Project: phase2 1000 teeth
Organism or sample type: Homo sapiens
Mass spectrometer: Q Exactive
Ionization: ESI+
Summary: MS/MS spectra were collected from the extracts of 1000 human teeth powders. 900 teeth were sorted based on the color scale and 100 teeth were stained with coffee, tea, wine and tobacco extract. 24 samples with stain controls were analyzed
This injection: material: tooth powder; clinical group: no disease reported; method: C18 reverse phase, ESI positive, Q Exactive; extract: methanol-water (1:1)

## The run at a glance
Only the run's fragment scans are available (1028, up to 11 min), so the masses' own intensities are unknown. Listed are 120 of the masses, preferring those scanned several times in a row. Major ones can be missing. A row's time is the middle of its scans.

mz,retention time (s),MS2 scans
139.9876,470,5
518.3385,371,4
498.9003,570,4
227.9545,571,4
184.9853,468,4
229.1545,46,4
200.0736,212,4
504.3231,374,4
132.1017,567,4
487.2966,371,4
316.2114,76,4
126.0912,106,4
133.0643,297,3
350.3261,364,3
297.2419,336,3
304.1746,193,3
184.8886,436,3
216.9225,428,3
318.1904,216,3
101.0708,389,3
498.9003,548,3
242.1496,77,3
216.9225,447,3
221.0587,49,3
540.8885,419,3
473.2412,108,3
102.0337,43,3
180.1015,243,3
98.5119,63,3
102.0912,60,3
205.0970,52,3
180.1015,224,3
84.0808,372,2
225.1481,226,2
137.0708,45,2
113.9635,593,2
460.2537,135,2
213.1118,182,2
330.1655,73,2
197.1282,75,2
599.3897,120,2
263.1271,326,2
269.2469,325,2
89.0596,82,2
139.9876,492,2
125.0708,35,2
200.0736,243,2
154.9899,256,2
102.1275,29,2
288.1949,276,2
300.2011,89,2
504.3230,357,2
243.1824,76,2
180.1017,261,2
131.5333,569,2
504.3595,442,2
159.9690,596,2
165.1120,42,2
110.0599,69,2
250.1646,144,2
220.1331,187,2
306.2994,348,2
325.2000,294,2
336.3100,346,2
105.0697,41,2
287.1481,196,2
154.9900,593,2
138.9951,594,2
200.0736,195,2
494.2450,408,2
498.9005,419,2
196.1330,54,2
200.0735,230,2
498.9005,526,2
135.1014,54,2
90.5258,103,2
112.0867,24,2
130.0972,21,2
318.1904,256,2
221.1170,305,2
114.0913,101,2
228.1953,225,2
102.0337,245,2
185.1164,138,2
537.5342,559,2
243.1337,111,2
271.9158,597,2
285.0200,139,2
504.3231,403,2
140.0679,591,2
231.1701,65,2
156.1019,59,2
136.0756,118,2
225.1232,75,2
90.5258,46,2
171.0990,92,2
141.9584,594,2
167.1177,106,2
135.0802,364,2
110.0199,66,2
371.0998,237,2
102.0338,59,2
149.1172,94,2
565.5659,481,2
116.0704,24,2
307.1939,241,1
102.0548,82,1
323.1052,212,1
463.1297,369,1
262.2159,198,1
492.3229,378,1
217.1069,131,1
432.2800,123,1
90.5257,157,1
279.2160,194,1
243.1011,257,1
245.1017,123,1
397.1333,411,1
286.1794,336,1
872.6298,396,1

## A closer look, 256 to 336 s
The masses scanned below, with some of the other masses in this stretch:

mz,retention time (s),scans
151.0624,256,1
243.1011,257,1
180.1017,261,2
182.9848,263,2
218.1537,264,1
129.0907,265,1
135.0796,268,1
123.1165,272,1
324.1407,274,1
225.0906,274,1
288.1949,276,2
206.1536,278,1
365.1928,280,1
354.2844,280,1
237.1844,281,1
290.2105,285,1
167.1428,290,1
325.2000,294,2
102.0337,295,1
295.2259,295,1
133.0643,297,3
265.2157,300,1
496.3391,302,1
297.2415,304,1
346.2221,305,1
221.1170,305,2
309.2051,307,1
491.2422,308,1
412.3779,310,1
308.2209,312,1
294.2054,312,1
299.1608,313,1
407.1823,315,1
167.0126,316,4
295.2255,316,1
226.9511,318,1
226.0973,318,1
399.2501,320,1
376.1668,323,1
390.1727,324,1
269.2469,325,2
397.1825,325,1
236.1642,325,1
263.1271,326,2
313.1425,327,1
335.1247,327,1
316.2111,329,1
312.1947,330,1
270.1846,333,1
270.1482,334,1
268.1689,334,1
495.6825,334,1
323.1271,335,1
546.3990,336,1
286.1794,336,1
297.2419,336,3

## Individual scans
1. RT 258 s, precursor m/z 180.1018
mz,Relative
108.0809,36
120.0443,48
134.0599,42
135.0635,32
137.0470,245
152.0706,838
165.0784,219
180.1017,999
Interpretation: Tentatively ethyl 4-(methylamino)benzoate, CCOC(=O)c1ccc(NC)cc1 (C10H13NO2, [M+H]+). Class: Benzene and substituted derivatives.
Peak assignments: m/z 108.0809 C7H10N+ (loss of C3H4O2) | m/z 120.0443 C7H6NO+ (loss of C3H8O) | m/z 134.0599 C8H8NO+ (loss of C2H6O) | m/z 137.0470 C7H7NO2+• | m/z 152.0706 C8H10NO2+ (loss of C2H4) | m/z 165.0784 C9H11NO2+• | m/z 180.1017 precursor
Structure candidates for C10H13NO2 [M+H]+, most likely first: ethyl 4-(methylamino)benzoate, CCOC(=O)c1ccc(NC)cc1 0.54 | something else 0.46

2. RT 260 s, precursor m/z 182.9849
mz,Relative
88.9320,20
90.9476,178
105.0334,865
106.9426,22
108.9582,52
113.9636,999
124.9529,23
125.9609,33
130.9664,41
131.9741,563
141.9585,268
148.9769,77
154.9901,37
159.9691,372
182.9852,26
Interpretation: Likely inorganic or metal-containing ion.

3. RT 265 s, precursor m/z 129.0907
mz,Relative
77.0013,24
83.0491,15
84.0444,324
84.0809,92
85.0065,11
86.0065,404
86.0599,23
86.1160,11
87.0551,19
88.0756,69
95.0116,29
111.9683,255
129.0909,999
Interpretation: Small ions: 88.0756 C4H10NO+, 86.0599 C4H8NO+, 84.0809 C5H10N+, 84.0444 C4H6NO+.

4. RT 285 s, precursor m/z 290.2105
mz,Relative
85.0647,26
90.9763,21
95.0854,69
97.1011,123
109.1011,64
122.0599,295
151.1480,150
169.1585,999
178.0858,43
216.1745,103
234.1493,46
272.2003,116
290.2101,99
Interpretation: Composition C18H28NO2+; not identified further. Class: Benzene and substituted derivatives.
Peak assignments: m/z 95.0854 C7H11+ | m/z 97.1011 C7H13+ | m/z 109.1011 C8H13+ | m/z 122.0599 C7H8NO+ | m/z 151.1480 C11H19+ | m/z 169.1585 C11H21O+ | m/z 178.0858 C10H12NO2+ | m/z 216.1745 C15H22N+ (loss of C3H6O2) | m/z 234.1493 C14H20NO2+ (loss of C4H8) | m/z 272.2003 C18H26NO+ (loss of H2O) | m/z 290.2101 precursor

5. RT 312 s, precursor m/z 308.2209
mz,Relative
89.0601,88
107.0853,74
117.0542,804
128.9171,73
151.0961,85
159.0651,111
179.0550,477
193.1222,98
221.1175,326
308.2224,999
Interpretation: Tentative composition C18H30NO3+.
Peak assignments: m/z 107.0853 C8H11+ | m/z 117.0542 C5H9O3+ | m/z 193.1222 C12H17O2+ | m/z 221.1175 C13H17O3+ (loss of C5H13N) | m/z 308.2224 precursor

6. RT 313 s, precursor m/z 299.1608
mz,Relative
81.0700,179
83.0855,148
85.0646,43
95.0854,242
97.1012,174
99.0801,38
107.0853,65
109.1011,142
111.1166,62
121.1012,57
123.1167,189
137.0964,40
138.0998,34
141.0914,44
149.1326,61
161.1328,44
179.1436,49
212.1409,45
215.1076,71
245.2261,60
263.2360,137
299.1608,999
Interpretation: Tentative composition C17H24NaO3+. Another ion of the same compound would help confirm this.
Peak assignments: m/z 81.0700 C6H9+ | m/z 83.0855 C6H11+ | m/z 85.0646 C5H9O+ | m/z 95.0854 C7H11+ | m/z 97.1012 C7H13+ | m/z 99.0801 C6H11O+ | m/z 107.0853 C8H11+ | m/z 109.1011 C8H13+ | m/z 111.1166 C8H15+ | m/z 121.1012 C9H13+ | m/z 123.1167 C9H15+ | m/z 137.0964 C9H13O+ | m/z 141.0914 C8H13O2+ | m/z 149.1326 C11H17+ | m/z 161.1328 C12H17+ | m/z 179.1436 C12H19O+ | m/z 299.1608 precursor

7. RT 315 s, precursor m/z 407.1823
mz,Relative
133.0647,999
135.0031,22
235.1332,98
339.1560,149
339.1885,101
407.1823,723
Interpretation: Ion C23H28NaO5+, likely [M+Na]+ of C23H28O5; structure open. Another ion of the same compound would help confirm this.
Peak assignments: m/z 133.0647 C9H9O+ | m/z 235.1332 C14H19O3+ | m/z 339.1560 C19H24NaO4+ (loss of C4H4O) | m/z 407.1823 precursor

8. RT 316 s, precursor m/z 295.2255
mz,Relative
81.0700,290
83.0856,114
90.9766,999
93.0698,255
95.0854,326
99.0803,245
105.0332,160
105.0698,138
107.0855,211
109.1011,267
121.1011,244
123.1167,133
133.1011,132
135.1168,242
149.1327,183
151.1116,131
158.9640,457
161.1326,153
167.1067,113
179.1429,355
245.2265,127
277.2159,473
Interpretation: Ion C18H31O3+, likely [M+H]+ of C18H30O3; structure open.
Peak assignments: m/z 81.0700 C6H9+ | m/z 83.0856 C6H11+ | m/z 93.0698 C7H9+ | m/z 95.0854 C7H11+ | m/z 99.0803 C6H11O+ | m/z 105.0332 C7H5O+ | m/z 105.0698 C8H9+ | m/z 107.0855 C8H11+ | m/z 109.1011 C8H13+ | m/z 121.1011 C9H13+ | m/z 123.1167 C9H15+ | m/z 133.1011 C10H13+ | m/z 135.1168 C10H15+ | m/z 149.1327 C11H17+ | m/z 151.1116 C10H15O+ | m/z 161.1326 C12H17+ | m/z 167.1067 C10H15O2+ | m/z 179.1429 C12H19O+ | m/z 277.2159 C18H29O2+ (loss of H2O)

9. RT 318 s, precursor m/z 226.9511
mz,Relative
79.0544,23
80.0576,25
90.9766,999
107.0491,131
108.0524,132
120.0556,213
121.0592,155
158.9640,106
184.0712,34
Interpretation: Likely salt cluster ion. This scan alone may not settle the call.

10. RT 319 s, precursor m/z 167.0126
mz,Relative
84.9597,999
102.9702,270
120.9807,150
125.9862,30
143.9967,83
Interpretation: Likely inorganic or metal-containing ion.

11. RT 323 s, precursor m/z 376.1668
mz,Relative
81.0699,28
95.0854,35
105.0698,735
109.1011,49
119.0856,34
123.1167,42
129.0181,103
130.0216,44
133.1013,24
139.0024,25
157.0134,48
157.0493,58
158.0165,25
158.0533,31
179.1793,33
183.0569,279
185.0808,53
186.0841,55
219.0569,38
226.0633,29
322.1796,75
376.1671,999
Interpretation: Ion C21H27ClNO3+, likely [M+H]+ of C21H26ClNO3; structure open. Class: Prenol lipids.
Peak assignments: m/z 95.0854 C7H11+ | m/z 105.0698 C8H9+ | m/z 109.1011 C8H13+ | m/z 119.0856 C9H11+ | m/z 123.1167 C9H15+ | m/z 179.1793 C13H23+ | m/z 183.0569 C10H12ClO+ | m/z 219.0569 C13H12ClO+ | m/z 322.1796 C21H24NO2+ | m/z 376.1671 precursor

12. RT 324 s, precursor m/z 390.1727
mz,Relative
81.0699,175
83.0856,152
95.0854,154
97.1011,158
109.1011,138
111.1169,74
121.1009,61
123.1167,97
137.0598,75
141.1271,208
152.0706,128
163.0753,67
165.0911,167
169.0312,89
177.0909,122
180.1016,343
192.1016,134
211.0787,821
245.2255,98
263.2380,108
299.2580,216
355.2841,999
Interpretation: Tentative composition C21H28NO4S+.
Peak assignments: m/z 81.0699 C6H9+ | m/z 83.0856 C6H11+ | m/z 95.0854 C7H11+ | m/z 97.1011 C7H13+ | m/z 109.1011 C8H13+ | m/z 111.1169 C8H15+ | m/z 121.1009 C9H13+ | m/z 123.1167 C9H15+ | m/z 137.0598 C8H9O2+ | m/z 141.1271 C9H17O+ | m/z 152.0706 C8H10NO2+ | m/z 163.0753 C10H11O2+ | m/z 165.0911 C10H13O2+ | m/z 169.0312 C8H9O2S+ | m/z 177.0909 C11H13O2+ | m/z 180.1016 C10H14NO2+ | m/z 192.1016 C11H14NO2+ | m/z 211.0787 C11H15O2S+

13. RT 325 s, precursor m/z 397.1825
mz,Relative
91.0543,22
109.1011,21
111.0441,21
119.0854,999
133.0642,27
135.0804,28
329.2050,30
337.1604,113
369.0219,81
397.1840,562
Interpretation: Tentative composition C18H30NaO8+.
Peak assignments: m/z 119.0854 C9H11+ | m/z 337.1604 C16H26NaO6+ (loss of C2H4O2) | m/z 397.1840 precursor

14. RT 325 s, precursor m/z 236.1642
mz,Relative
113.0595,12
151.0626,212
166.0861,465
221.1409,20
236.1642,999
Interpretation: Tentatively Padimate A, CCCCCOC(=O)c1ccc(N(C)C)cc1 (C14H21NO2, [M+H]+). Class: Benzene and substituted derivatives.
Peak assignments: m/z 151.0626 C8H9NO2+• | m/z 166.0861 C9H12NO2+ (loss of C5H10) | m/z 236.1642 precursor
Structure candidates for C14H21NO2 [M+H]+, most likely first: Padimate A, CCCCCOC(=O)c1ccc(N(C)C)cc1 0.78 | 3-methylbutyl 3-(dimethylamino)benzoate, CC(C)CCOC(=O)c1cccc(N(C)C)c1 0.04 | something else 0.18

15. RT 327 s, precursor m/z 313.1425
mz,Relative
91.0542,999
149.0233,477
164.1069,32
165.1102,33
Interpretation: Likely Benzyl butyl phthalate, CCCCOC(=O)c1ccccc1C(=O)OCc1ccccc1 or a close isomer (C19H20O4, [M+H]+). Class: Benzene and substituted derivatives.
Peak assignments: m/z 91.0542 C7H7+ | m/z 149.0233 C8H5O3+

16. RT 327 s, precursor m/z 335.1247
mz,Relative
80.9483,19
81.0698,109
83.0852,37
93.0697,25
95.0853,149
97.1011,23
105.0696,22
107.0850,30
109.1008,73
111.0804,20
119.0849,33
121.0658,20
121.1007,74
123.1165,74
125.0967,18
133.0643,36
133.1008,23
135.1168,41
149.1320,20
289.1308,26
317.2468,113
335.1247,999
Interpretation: Comes out with scan 15, and the two masses fit one molecule, C19H20O4, as [M+H]+ there and [M+Na]+ here. Likely Benzyl butyl phthalate, CCCCOC(=O)c1ccccc1C(=O)OCc1ccccc1 or a close isomer (C19H20O4, [M+Na]+). Class: Benzene and substituted derivatives. Another ion of the same compound would help confirm this.
Peak assignments: m/z 81.0698 C6H9+ | m/z 83.0852 C6H11+ | m/z 93.0697 C7H9+ | m/z 95.0853 C7H11+ | m/z 97.1011 C7H13+ | m/z 105.0696 C8H9+ | m/z 107.0850 C8H11+ | m/z 109.1008 C8H13+ | m/z 111.0804 C7H11O+ | m/z 119.0849 C9H11+ | m/z 121.1007 C9H13+ | m/z 123.1165 C9H15+ | m/z 125.0967 C8H13O+ | m/z 133.0643 C9H9O+ | m/z 133.1008 C10H13+ | m/z 135.1168 C10H15+ | m/z 149.1320 C11H17+ | m/z 335.1247 precursor

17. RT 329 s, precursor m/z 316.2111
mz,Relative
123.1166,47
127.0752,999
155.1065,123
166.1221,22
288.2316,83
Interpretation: Ion C16H30NO5+, likely [M+NH4]+ of C16H26O5; structure open.
Peak assignments: m/z 123.1166 C9H15+ | m/z 127.0752 C7H11O2+ | m/z 155.1065 C9H15O2+

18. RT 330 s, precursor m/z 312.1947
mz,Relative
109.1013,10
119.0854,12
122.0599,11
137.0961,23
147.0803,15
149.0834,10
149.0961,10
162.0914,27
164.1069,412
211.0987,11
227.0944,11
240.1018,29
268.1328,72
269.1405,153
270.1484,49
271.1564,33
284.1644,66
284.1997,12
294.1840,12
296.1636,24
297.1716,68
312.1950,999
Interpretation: [M+H]+ of C20H25NO2; a weak lead is CC1=CC(=O)C(C(C)C)=CC1=Nc1cc(C(C)C)c(O)cc1C or something close to it.
Peak assignments: m/z 137.0961 C9H13O+ | m/z 162.0914 C10H12NO+ | m/z 164.1069 C10H14NO+ | m/z 240.1018 C15H14NO2+ (loss of C5H12) | m/z 268.1328 C17H18NO2+ (loss of C3H8) | m/z 269.1405 C17H19NO2+• | m/z 270.1484 C17H20NO2+ (loss of C3H6) | m/z 284.1644 C18H22NO2+ (loss of C2H4) | m/z 296.1636 C19H22NO2+ (loss of CH4) | m/z 297.1716 C19H23NO2+• | m/z 312.1950 precursor
Structure candidates for C20H25NO2 [M+H]+, most likely first: CC1=CC(=O)C(C(C)C)=CC1=Nc1cc(C(C)C)c(O)cc1C 0.41 | something else 0.59

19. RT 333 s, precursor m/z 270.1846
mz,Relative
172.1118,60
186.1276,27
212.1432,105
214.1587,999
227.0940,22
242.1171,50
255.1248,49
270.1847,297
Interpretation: Ion C18H24NO+, likely [M+H]+ of C18H23NO; structure open. Class: Indoles and derivatives.
Peak assignments: m/z 172.1118 C12H14N+ (loss of C6H10O) | m/z 212.1432 C15H18N+ (loss of C3H6O) | m/z 214.1587 C15H20N+ (loss of C3H4O) | m/z 270.1847 precursor

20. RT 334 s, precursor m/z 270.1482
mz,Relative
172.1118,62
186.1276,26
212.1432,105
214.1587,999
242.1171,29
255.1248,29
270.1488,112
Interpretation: Composition C17H20NO2+; not identified further.
Peak assignments: m/z 172.1118 C12H14N+ (loss of C5H6O2) | m/z 212.1432 C15H18N+ (loss of C2H2O2) | m/z 214.1587 C15H20N+ (loss of C2O2) | m/z 270.1488 precursor
Structure candidates for C17H19NO2 [M+H]+, most likely first: Cc1c(C)c2cc3c4c(c2oc1=O)CCCN4CCC3 0.32 | CCc1cc(=O)oc2c3c4c(cc12)CCCN4CCC3 0.05 | 3,4,6,7,8,9-hexamethylpyrano[3,2-f]indol-2-one, Cc1c(C)c2cc3c(C)c(C)n(C)c3c(C)c2oc1=O 0.04 | Cc1cc(C)c(-c2c(N3CCCC3)c(=O)c2=O)cc1C 0.04 | something else 0.55

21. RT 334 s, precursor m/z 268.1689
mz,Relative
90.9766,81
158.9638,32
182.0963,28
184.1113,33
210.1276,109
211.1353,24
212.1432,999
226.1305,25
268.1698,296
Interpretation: Composition C18H22NO+; not identified further.
Peak assignments: m/z 210.1276 C15H16N+ (loss of C3H6O) | m/z 212.1432 C15H18N+ (loss of C3H4O) | m/z 268.1698 precursor

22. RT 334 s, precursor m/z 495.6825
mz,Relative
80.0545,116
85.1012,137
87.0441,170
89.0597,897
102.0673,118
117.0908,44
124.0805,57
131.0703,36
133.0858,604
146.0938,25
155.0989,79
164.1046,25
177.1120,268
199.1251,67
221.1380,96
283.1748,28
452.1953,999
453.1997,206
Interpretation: Small ions: 133.0858 C6H13O3+, 89.0597 C4H9O2+, 87.0441 C4H7O2+, 85.1012 C6H13+.

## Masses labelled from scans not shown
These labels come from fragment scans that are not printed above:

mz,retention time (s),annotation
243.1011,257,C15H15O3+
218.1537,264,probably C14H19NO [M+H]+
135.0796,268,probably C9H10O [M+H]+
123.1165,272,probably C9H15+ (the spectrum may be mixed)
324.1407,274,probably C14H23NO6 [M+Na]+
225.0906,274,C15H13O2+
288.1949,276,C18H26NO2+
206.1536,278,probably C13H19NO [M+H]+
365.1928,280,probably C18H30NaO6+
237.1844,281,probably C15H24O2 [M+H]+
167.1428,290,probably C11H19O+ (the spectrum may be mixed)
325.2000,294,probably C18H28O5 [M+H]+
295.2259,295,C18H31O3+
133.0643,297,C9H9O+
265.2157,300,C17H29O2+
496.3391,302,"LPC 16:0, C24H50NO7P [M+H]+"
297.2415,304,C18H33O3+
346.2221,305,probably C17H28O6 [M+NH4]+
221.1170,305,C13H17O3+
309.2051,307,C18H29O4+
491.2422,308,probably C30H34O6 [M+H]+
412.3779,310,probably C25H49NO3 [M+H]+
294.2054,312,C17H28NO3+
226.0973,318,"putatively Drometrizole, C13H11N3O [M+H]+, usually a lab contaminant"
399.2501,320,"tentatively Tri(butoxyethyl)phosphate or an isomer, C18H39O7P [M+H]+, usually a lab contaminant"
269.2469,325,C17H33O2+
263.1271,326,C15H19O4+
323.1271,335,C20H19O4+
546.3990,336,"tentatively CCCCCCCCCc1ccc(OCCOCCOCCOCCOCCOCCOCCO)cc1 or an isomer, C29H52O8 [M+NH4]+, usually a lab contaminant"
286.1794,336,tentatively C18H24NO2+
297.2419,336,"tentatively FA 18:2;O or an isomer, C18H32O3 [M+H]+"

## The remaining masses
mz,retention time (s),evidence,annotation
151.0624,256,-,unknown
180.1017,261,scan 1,"tentatively ethyl 4-(methylamino)benzoate, C10H13NO2 [M+H]+"
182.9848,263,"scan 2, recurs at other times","probably an inorganic or metal-containing ion (perhaps background, or a peak's tail)"
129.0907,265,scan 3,unknown
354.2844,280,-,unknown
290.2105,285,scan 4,C18H28NO2+
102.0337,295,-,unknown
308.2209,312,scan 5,tentatively C18H30NO3+
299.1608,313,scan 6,tentatively C17H24NaO3+
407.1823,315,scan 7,probably C23H28O5 [M+Na]+
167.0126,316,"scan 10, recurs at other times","probably an inorganic or metal-containing ion (perhaps background, or a peak's tail)"
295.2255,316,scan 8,probably C18H30O3 [M+H]+
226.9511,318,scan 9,probably a salt cluster ion
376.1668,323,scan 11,probably C21H26ClNO3 [M+H]+
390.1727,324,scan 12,tentatively C21H28NO4S+
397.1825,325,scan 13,tentatively C18H30NaO8+
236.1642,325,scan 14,"tentatively Padimate A, C14H21NO2 [M+H]+"
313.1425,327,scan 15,"likely Benzyl butyl phthalate or an isomer, C19H20O4 [M+H]+, usually a lab contaminant"
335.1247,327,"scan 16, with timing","probably [M+Na]+ of the molecule that gives 313.1425 (likely Benzyl butyl phthalate or an isomer), usually a lab contaminant"
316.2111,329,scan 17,probably C16H26O5 [M+NH4]+
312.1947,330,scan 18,"tentatively CC1=CC(=O)C(C(C)C)=CC1=Nc1cc(C(C)C)c(O)cc1C or an isomer, C20H25NO2 [M+H]+"
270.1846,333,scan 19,probably C18H23NO [M+H]+
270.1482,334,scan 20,C17H20NO2+
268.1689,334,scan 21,C18H22NO+
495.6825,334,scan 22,unknown

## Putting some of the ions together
- At 327 s, 2 masses probably come from one molecule, likely Benzyl butyl phthalate or an isomer (C19H20O4), usually a lab contaminant: 313.1425 [M+H]+ and 335.1247 [M+Na]+.